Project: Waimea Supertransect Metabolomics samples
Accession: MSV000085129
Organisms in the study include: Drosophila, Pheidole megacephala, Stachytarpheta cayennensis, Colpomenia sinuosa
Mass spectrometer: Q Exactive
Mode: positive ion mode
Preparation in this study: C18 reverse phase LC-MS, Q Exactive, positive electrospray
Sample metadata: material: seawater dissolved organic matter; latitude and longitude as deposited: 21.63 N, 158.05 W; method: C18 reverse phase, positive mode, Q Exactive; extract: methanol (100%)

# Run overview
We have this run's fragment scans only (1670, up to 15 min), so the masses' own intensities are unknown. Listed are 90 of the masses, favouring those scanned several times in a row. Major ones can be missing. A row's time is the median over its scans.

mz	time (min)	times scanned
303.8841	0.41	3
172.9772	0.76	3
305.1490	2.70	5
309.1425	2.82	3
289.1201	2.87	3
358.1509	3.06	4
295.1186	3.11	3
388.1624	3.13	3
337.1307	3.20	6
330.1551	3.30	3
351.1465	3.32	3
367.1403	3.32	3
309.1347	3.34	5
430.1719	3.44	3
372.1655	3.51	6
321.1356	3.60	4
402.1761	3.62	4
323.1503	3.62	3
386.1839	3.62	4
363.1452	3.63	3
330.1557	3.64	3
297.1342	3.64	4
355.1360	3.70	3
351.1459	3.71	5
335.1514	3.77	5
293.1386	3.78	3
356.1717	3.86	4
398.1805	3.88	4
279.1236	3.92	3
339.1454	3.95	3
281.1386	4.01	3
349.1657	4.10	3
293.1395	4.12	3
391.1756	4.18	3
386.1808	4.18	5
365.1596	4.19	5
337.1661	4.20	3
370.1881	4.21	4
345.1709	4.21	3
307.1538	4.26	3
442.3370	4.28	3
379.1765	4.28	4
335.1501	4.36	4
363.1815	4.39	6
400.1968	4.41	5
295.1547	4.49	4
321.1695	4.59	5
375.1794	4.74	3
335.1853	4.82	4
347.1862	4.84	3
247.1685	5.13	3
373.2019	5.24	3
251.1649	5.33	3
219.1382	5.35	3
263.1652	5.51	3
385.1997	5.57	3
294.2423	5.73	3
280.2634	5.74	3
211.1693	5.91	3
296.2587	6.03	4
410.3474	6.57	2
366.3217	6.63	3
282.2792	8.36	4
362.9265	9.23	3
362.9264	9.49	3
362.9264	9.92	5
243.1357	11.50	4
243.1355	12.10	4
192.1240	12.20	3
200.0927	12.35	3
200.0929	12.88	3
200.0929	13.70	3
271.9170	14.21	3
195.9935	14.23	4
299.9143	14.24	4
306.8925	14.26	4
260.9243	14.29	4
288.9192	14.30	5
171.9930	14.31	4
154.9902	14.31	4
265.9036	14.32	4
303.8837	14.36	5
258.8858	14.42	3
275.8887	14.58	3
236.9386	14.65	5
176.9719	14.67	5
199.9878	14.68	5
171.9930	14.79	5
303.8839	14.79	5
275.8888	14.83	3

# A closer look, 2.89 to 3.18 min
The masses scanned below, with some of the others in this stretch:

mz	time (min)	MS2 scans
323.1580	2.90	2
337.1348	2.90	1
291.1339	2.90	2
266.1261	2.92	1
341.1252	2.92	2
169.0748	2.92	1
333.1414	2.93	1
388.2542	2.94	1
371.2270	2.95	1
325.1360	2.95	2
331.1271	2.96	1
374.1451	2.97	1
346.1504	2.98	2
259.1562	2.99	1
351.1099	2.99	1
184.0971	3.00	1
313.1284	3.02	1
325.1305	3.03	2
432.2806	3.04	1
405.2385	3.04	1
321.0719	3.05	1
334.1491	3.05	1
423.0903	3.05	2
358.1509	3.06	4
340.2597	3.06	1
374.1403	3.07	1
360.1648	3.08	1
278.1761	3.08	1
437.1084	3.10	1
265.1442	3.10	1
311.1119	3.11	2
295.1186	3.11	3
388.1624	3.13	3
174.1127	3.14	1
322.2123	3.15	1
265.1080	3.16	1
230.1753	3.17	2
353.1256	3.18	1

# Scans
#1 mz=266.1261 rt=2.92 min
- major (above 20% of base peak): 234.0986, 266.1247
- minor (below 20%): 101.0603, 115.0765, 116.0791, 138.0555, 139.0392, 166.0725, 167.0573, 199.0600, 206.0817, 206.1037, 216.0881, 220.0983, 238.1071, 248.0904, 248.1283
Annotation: Likely formula C11H15N5O3 ([M+H]+, ion C11H16N5O3+).
Peaks: 101.0603 C5H9O2+ | 139.0392 C7H7O3+ | 166.0725 C6H8N5O+ | 234.0986 C10H12N5O2+ (loss of CH4O) | 266.1247 precursor

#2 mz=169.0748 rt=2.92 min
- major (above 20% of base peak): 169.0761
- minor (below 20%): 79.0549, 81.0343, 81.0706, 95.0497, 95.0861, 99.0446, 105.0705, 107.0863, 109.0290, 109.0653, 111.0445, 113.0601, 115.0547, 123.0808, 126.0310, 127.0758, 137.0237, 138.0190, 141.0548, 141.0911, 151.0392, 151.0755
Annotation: Low-mass fragments fit 95.0861 C7H11+, 79.0549 C6H7+. Formula: undetermined. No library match.

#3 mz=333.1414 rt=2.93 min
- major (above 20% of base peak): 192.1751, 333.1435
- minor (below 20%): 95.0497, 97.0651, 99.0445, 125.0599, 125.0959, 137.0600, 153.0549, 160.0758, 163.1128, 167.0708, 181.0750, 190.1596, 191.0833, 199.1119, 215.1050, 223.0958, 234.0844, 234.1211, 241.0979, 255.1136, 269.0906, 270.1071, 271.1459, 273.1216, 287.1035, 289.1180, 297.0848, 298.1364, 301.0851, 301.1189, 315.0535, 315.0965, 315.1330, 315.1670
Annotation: Ion formula probably C15H22N2NaO5+. Another ion of the same compound would help confirm this.
Peaks: 95.0497 C6H7O+ | 97.0651 C6H9O+ | 99.0445 C5H7O2+ | 125.0599 C7H9O2+ | 125.0959 C8H13O+ | 137.0600 C8H9O2+ | 153.0549 C8H9O3+ | 160.0758 C10H10NO+ | 163.1128 C11H15O+ | 167.0708 C9H11O3+ | 181.0750 C10H10N2Na+ | 190.1596 C13H20N+ | 192.1751 C13H22N+ | 199.1119 C14H15O+ | 223.0958 C10H16NaO4+ | 241.0979 C14H13N2O2+ | 255.1136 C15H15N2O2+ | 273.1216 C13H18N2NaO3+ (loss of C2H4O2) | 301.1189 C14H18N2NaO4+ (loss of CH4O) | 315.1330 C15H20N2NaO4+ (loss of H2O) | 333.1435 precursor

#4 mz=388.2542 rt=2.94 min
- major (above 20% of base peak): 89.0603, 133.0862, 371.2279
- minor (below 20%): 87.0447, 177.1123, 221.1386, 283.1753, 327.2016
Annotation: Octaethylene glycol, OCCOCCOCCOCCOCCOCCOCCOCCO; C16H34O9, [M+NH4]+. No standard was run. Class: Organooxygen compounds.
Ranked candidates for C16H34O9 [M+NH4]+: Octaethylene glycol, OCCOCCOCCOCCOCCOCCOCCOCCO: 91% | not listed: 9%
Peaks: 89.0603 C4H9O2+ from *CCOCCO | 133.0862 C6H13O3+ from *CCOCCOCCO | 177.1123 C8H17O4+ from *CCOCCOCCOCCO | 371.2279 C16H35O9+ (loss of NH3)

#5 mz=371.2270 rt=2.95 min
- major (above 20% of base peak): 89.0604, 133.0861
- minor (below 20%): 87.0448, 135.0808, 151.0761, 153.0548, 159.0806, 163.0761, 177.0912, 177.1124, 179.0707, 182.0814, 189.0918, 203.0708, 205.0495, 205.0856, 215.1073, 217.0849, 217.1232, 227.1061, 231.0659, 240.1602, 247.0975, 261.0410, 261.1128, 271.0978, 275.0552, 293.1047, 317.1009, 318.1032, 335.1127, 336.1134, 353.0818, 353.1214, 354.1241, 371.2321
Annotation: Appears at about the same time as scan 4, and together they fit one molecule, C16H34O9, as [M+NH4]+ there and [M+H]+ here. So this ion is probably C16H35O9+.
Peaks: 87.0448 C4H7O2+ | 89.0604 C4H9O2+ | 133.0861 C6H13O3+ | 135.0808 C9H11O+ | 151.0761 C9H11O2+ | 159.0806 C11H11O+ | 163.0761 C10H11O2+ | 177.0912 C11H13O2+ | 177.1124 C8H17O4+ | 179.0707 C10H11O3+ | 371.2321 precursor

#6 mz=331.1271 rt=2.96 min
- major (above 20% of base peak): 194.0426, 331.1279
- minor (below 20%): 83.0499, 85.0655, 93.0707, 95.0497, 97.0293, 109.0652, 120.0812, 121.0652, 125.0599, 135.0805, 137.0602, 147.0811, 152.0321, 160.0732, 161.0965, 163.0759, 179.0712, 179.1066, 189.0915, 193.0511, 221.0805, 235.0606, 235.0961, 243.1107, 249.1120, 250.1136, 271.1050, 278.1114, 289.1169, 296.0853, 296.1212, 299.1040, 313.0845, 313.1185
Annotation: Ion formula probably C15H20N2NaO5+.
Ranked candidates for C15H20N2O5 [M+Na]+: CC(=O)NC(CCC(=O)O)C(=O)NCCc1ccc(O)cc1: 14% | not listed: 86%
Peaks: 83.0499 C5H7O+ | 85.0655 C5H9O+ | 93.0707 C7H9+ | 95.0497 C6H7O+ | 97.0293 C5H5O2+ | 109.0652 C7H9O+ | 120.0812 C8H10N+ | 121.0652 C8H9O+ | 125.0599 C7H9O2+ | 135.0805 C9H11O+ | 137.0602 C8H9O2+ | 147.0811 C10H11O+ | 152.0321 C5H7NNaO3+ | 160.0732 C8H11NNaO+ | 161.0965 C11H13O+ | 163.0759 C10H11O2+ | 179.0712 C10H11O3+ | 179.1066 C11H15O2+ | 189.0915 C12H13O2+ | 193.0511 C10H9O4+ | 194.0426 C7H9NNaO4+ | 235.0606 C12H11O5+ (loss of C3H9N2Na) | 243.1107 C12H16N2NaO2+ (loss of C3H4O3) | 271.1050 C13H16N2NaO3+ (loss of C2H4O2) | 289.1169 C13H18N2NaO4+ (loss of C2H2O) | 313.1185 C15H18N2NaO4+ (loss of H2O) | 331.1279 precursor

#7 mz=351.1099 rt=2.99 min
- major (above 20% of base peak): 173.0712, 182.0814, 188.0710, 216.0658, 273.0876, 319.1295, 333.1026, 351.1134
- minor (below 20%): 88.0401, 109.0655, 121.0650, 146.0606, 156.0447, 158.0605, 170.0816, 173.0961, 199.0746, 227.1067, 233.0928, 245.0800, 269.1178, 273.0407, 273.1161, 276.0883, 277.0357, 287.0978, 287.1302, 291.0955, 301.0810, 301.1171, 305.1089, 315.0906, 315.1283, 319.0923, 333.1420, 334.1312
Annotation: Likely calcium adduct ion: CaC14H21N3O5+.

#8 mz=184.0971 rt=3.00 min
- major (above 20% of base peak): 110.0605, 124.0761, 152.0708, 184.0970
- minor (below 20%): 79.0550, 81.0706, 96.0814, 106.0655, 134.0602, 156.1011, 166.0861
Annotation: Likely formula C9H13NO3 ([M+H]+, ion C9H14NO3+).
Peaks: 96.0814 C6H10N+ (loss of C3H4O3) | 110.0605 C6H8NO+ (loss of C3H6O2) | 124.0761 C7H10NO+ (loss of C2H4O2) | 152.0708 C8H10NO2+ (loss of CH4O) | 184.0970 precursor

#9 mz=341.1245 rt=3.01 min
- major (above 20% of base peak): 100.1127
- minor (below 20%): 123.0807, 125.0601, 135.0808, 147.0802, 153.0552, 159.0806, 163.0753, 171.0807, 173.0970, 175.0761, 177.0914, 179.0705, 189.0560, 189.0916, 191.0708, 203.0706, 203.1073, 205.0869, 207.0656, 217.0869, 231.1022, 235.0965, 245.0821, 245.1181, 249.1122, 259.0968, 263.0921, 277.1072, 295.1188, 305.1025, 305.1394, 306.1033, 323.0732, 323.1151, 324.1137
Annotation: Likely calcium adduct ion: CaC13H26O6Na+.

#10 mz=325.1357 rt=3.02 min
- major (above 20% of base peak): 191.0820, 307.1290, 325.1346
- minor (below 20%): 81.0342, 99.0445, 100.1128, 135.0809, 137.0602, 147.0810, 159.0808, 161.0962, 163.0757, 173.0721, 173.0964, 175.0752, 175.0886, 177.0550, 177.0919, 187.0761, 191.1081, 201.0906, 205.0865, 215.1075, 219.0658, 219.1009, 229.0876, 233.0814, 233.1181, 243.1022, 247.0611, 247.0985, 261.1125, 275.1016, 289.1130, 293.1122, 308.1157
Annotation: Likely calcium adduct ion: CaC10H27N3O4S+.

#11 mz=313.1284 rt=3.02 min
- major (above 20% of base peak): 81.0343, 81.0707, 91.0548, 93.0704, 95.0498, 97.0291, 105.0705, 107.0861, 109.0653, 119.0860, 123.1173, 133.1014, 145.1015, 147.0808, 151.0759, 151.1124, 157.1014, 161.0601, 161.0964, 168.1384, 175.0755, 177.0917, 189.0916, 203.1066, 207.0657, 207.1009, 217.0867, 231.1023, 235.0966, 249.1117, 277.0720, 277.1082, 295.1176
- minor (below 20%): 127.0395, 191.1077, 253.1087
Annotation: Mass differences fit H2O to 295.1176, 2 H2O to 277.1082, C2H4O2 to 253.1087, C6H10O5 to 151.0759. Formula candidates: C15H21O7+, score 0.87; C16H17N4O3+, score 0.11. If right, neutral C15H20O7, [M+H]+. Under C15H21O7+: fragments: 295.1176 C15H19O6+, 277.1082 C15H17O5+, 253.1087 C13H17O5+, 249.1117 C14H17O4+, 235.0966 C13H15O4+, 231.1023 C14H15O3+, 217.0867 C13H13O3+, 207.0657 C11H11O4+, 203.1066 C13H15O2+, 191.1077 C12H15O2+, 189.0916 C12H13O2+, 177.0917 C11H13O2+, 175.0755 C11H11O2+, 161.0964 C11H13O+, 161.0601 C10H9O2+, 157.1014 C12H13+, 151.1124 C10H15O+, 151.0759 C9H11O2+, 147.0808 C10H11O+, 145.1015 C11H13+, 133.1014 C10H13+, 127.0395 C6H7O3+, 123.1173 C9H15+, 119.0860 C9H11+, 109.0653 C7H9O+, 107.0861 C8H11+, 105.0705 C8H9+, 97.0291 C5H5O2+, 95.0498 C6H7O+, 93.0704 C7H9+, 91.0548 C7H7+, 81.0707 C6H9+, 81.0343 C5H5O+. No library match. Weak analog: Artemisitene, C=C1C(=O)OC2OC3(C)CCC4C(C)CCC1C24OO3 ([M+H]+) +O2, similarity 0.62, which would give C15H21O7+.

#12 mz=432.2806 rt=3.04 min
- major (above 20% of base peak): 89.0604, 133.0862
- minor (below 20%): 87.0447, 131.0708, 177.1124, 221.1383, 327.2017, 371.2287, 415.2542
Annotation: Likely Nonaethylene glycol, OCCOCCOCCOCCOCCOCCOCCOCCOCCO (C18H38O10, [M+NH4]+). Class: Organooxygen compounds.
Ranked candidates for C18H38O10 [M+NH4]+: Nonaethylene glycol, OCCOCCOCCOCCOCCOCCOCCOCCOCCO: 88% | not listed: 12%
Peaks: 87.0447 C4H7O2+ | 89.0604 C4H9O2+ from *CCOCCO | 133.0862 C6H13O3+ from *CCOCCOCCO | 177.1124 C8H17O4+ from *CCOCCOCCOCCO | 415.2542 C18H39O10+ (loss of NH3)

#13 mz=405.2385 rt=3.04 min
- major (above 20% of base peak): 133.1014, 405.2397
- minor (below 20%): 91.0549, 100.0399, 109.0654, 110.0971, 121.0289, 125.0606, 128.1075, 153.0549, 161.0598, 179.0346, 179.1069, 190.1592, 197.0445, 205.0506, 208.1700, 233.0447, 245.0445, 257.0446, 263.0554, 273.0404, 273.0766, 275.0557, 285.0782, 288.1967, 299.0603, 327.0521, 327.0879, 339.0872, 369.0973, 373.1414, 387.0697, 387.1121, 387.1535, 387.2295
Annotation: Ion formula probably C22H33N2O5+.
Peaks: 91.0549 C7H7+ | 100.0399 C4H6NO2+ | 109.0654 C7H9O+ | 110.0971 C7H12N+ | 121.0289 C7H5O2+ | 125.0606 C7H9O2+ | 128.1075 C7H14NO+ | 133.1014 C10H13+ | 153.0549 C8H9O3+ | 161.0598 C10H9O2+ | 179.0346 C9H7O4+ | 179.1069 C11H15O2+ | 190.1592 C13H20N+ | 197.0445 C9H9O5+ | 205.0506 C11H9O4+ | 208.1700 C13H22NO+ | 233.0447 C12H9O5+ | 288.1967 C18H26NO2+ | 387.2295 C22H31N2O4+ (loss of H2O) | 405.2397 precursor

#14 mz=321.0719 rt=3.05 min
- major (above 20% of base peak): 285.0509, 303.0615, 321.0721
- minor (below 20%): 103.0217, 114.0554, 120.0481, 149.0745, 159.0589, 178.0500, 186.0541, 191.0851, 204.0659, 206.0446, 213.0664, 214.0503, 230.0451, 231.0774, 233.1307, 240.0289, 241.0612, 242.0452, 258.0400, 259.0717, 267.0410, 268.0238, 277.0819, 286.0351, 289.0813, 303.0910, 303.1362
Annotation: Mass differences fit H2O to 303.0615, H2O + NH3 to 286.0351, 2 H2O to 285.0509. Formula candidates: C14H13N2O7+, score 0.89; C15H17N2O2S2+, score 0.09. If right, neutral C14H12N2O7, [M+H]+. Under C14H13N2O7+: assigned product ions: 303.0615 C14H11N2O6+, 286.0351 C14H8NO6+, 285.0509 C14H9N2O5+, 259.0717 C13H11N2O4+, 258.0400 C13H8NO5+, 242.0452 C13H8NO4+, 241.0612 C13H9N2O3+, 230.0451 C12H8NO4+, 214.0503 C12H8NO3+, 213.0664 C12H9N2O2+, 204.0659 C11H10NO3+, 178.0500 C9H8NO3+, 114.0554 C5H8NO2+. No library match.

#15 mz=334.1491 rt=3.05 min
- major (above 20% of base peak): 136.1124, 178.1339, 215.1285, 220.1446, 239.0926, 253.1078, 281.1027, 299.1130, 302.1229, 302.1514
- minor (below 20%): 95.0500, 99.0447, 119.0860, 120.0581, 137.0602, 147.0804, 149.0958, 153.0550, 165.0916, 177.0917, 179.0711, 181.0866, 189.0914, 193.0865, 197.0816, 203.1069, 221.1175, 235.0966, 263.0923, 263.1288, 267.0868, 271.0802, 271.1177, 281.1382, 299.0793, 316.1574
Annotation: Ion formula probably C14H24NO8+. Another ion of the same compound would help confirm this.
Peaks: 95.0500 C6H7O+ | 99.0447 C5H7O2+ | 119.0860 C9H11+ | 120.0581 C8H8O+• | 136.1124 C9H14N+ | 137.0602 C8H9O2+ | 147.0804 C10H11O+ | 149.0958 C10H13O+ | 153.0550 C8H9O3+ | 165.0916 C10H13O2+ | 177.0917 C11H13O2+ | 179.0711 C10H11O3+ | 181.0866 C10H13O3+ | 189.0914 C12H13O2+ | 193.0865 C11H13O3+ | 197.0816 C10H13O4+ | 203.1069 C13H15O2+ | 215.1285 C11H19O4+ | 221.1175 C13H17O3+ | 235.0966 C13H15O4+ | 239.0926 C12H15O5+ | 253.1078 C13H17O5+ | 263.0923 C14H15O5+ | 267.0868 C13H15O6+ | 271.1177 C13H19O6+ (loss of CH5NO2) | 281.1027 C14H17O6+ (loss of 2 H2O + NH3) | 299.1130 C14H19O7+ (loss of H2O + NH3) | 302.1229 C13H20NO7+ (loss of CH4O)

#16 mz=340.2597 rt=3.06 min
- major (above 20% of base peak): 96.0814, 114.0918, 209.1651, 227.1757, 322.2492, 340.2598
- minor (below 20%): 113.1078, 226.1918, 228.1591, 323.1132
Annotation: Likely O=C1CCCCCNC(=O)CCCCCNC(=O)CCCCCN1 (C18H33N3O3, [M+H]+). Class: Lactams.
Ranked candidates for C18H33N3O3 [M+H]+: O=C1CCCCCNC(=O)CCCCCNC(=O)CCCCCN1: 75% | not listed: 25%
Peaks: 96.0814 C6H10N+ | 113.1078 C6H13N2+ | 114.0918 C6H12NO+ | 209.1651 C12H21N2O+ | 226.1918 C12H24N3O+ | 227.1757 C12H23N2O2+ | 322.2492 C18H32N3O2+ (loss of H2O) | 340.2598 precursor

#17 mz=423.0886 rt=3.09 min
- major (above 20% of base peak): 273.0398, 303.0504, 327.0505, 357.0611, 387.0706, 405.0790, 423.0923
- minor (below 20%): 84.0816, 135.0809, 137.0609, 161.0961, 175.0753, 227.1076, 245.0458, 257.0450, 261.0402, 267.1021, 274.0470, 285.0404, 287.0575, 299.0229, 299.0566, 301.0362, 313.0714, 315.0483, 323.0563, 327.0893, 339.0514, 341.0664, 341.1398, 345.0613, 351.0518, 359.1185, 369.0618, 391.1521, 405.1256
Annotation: Mass differences fit H2O to 405.0790, 2 H2O to 387.0706. Formula candidates: C17H20NaO11+, score 0.54. If right, neutral C17H20O11, [M+Na]+. Under C17H20NaO11+: fragments: 405.0790 C17H18NaO10+, 313.0714 C15H14NaO6+, 301.0362 C15H9O7+, 299.0566 C16H11O6+, 287.0575 C15H11O6+, 285.0404 C15H9O6+, 261.0402 C13H9O6+, 257.0450 C14H9O5+, 245.0458 C13H9O5+, 137.0609 C8H9O2+. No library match.

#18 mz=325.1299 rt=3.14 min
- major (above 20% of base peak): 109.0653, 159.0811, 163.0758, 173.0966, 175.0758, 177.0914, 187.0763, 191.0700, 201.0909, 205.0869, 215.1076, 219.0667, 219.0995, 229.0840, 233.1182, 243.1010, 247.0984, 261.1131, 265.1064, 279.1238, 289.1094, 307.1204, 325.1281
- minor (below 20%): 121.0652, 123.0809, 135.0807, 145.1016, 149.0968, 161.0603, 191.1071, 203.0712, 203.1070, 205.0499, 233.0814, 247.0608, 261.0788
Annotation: Ion formula C16H21O7+; adduct and structure open.
Peaks: 109.0653 C7H9O+ | 121.0652 C8H9O+ | 123.0809 C8H11O+ | 135.0807 C9H11O+ | 145.1016 C11H13+ | 149.0968 C10H13O+ | 159.0811 C11H11O+ | 161.0603 C10H9O2+ | 163.0758 C10H11O2+ | 173.0966 C12H13O+ | 175.0758 C11H11O2+ | 177.0914 C11H13O2+ | 187.0763 C12H11O2+ | 191.0700 C11H11O3+ | 191.1071 C12H15O2+ | 201.0909 C13H13O2+ | 203.0712 C12H11O3+ | 203.1070 C13H15O2+ | 205.0499 C11H9O4+ | 205.0869 C12H13O3+ | 215.1076 C14H15O2+ | 219.0667 C12H11O4+ | 233.0814 C13H13O4+ (loss of C3H8O3) | 233.1182 C14H17O3+ (loss of C2H4O4) | 243.1010 C15H15O3+ | 247.0608 C13H11O5+ | 247.0984 C14H15O4+ (loss of C2H6O3) | 261.1131 C15H17O4+ (loss of CH2O2 + H2O) | 265.1064 C14H17O5+ (loss of C2H4O2) | 279.1238 C15H19O5+ (loss of CH2O2) | 289.1094 C16H17O5+ (loss of 2 H2O) | 307.1204 C16H19O6+ (loss of H2O) | 325.1281 precursor

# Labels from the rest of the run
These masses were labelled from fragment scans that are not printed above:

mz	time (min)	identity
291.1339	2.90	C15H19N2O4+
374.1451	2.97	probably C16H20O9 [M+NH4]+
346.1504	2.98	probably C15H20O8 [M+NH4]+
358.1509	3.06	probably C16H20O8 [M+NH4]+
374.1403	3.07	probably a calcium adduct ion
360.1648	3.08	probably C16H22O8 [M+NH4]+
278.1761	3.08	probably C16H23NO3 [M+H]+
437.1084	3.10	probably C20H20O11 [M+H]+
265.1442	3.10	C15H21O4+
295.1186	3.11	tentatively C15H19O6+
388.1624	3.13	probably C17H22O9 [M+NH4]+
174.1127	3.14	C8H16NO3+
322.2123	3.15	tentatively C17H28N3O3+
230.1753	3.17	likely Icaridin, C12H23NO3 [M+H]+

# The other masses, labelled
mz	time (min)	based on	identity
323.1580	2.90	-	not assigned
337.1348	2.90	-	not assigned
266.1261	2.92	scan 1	probably C11H15N5O3 [M+H]+
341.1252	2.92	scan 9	probably a calcium adduct ion
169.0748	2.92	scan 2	not assigned
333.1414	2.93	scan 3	tentatively C15H22N2NaO5+
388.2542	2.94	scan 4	Octaethylene glycol, C16H34O9 [M+NH4]+, usually a lab contaminant
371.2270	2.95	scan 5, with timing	probably [M+H]+ of the molecule that gives 388.2542 (Octaethylene glycol), usually a lab contaminant
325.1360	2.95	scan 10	probably a calcium adduct ion
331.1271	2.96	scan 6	tentatively C15H20N2NaO5+
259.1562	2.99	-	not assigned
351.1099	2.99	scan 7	probably a calcium adduct ion
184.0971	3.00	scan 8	probably C9H13NO3 [M+H]+
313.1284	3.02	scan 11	not assigned
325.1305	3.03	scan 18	C16H21O7+
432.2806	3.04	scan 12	likely Nonaethylene glycol, C18H38O10 [M+NH4]+, usually a lab contaminant
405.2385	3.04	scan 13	tentatively C22H33N2O5+
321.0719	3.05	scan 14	not assigned
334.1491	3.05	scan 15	tentatively C14H24NO8+
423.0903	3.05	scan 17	not assigned
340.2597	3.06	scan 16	likely O=C1CCCCCNC(=O)CCCCCNC(=O)CCCCCN1, C18H33N3O3 [M+H]+, usually a lab contaminant
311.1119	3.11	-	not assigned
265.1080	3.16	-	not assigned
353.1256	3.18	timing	probably [M+H-H2O]+ of the molecule that gives 388.1624 (C17H22O9)

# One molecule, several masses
- At 2.94 min, 2 masses probably come from one molecule, Octaethylene glycol (C16H34O9), usually a lab contaminant: 388.2542 [M+NH4]+ and 371.2270 [M+H]+.
- At 3.13 min, 2 masses probably come from one molecule, C17H22O9: 388.1624 [M+NH4]+ and 353.1256 [M+H-H2O]+.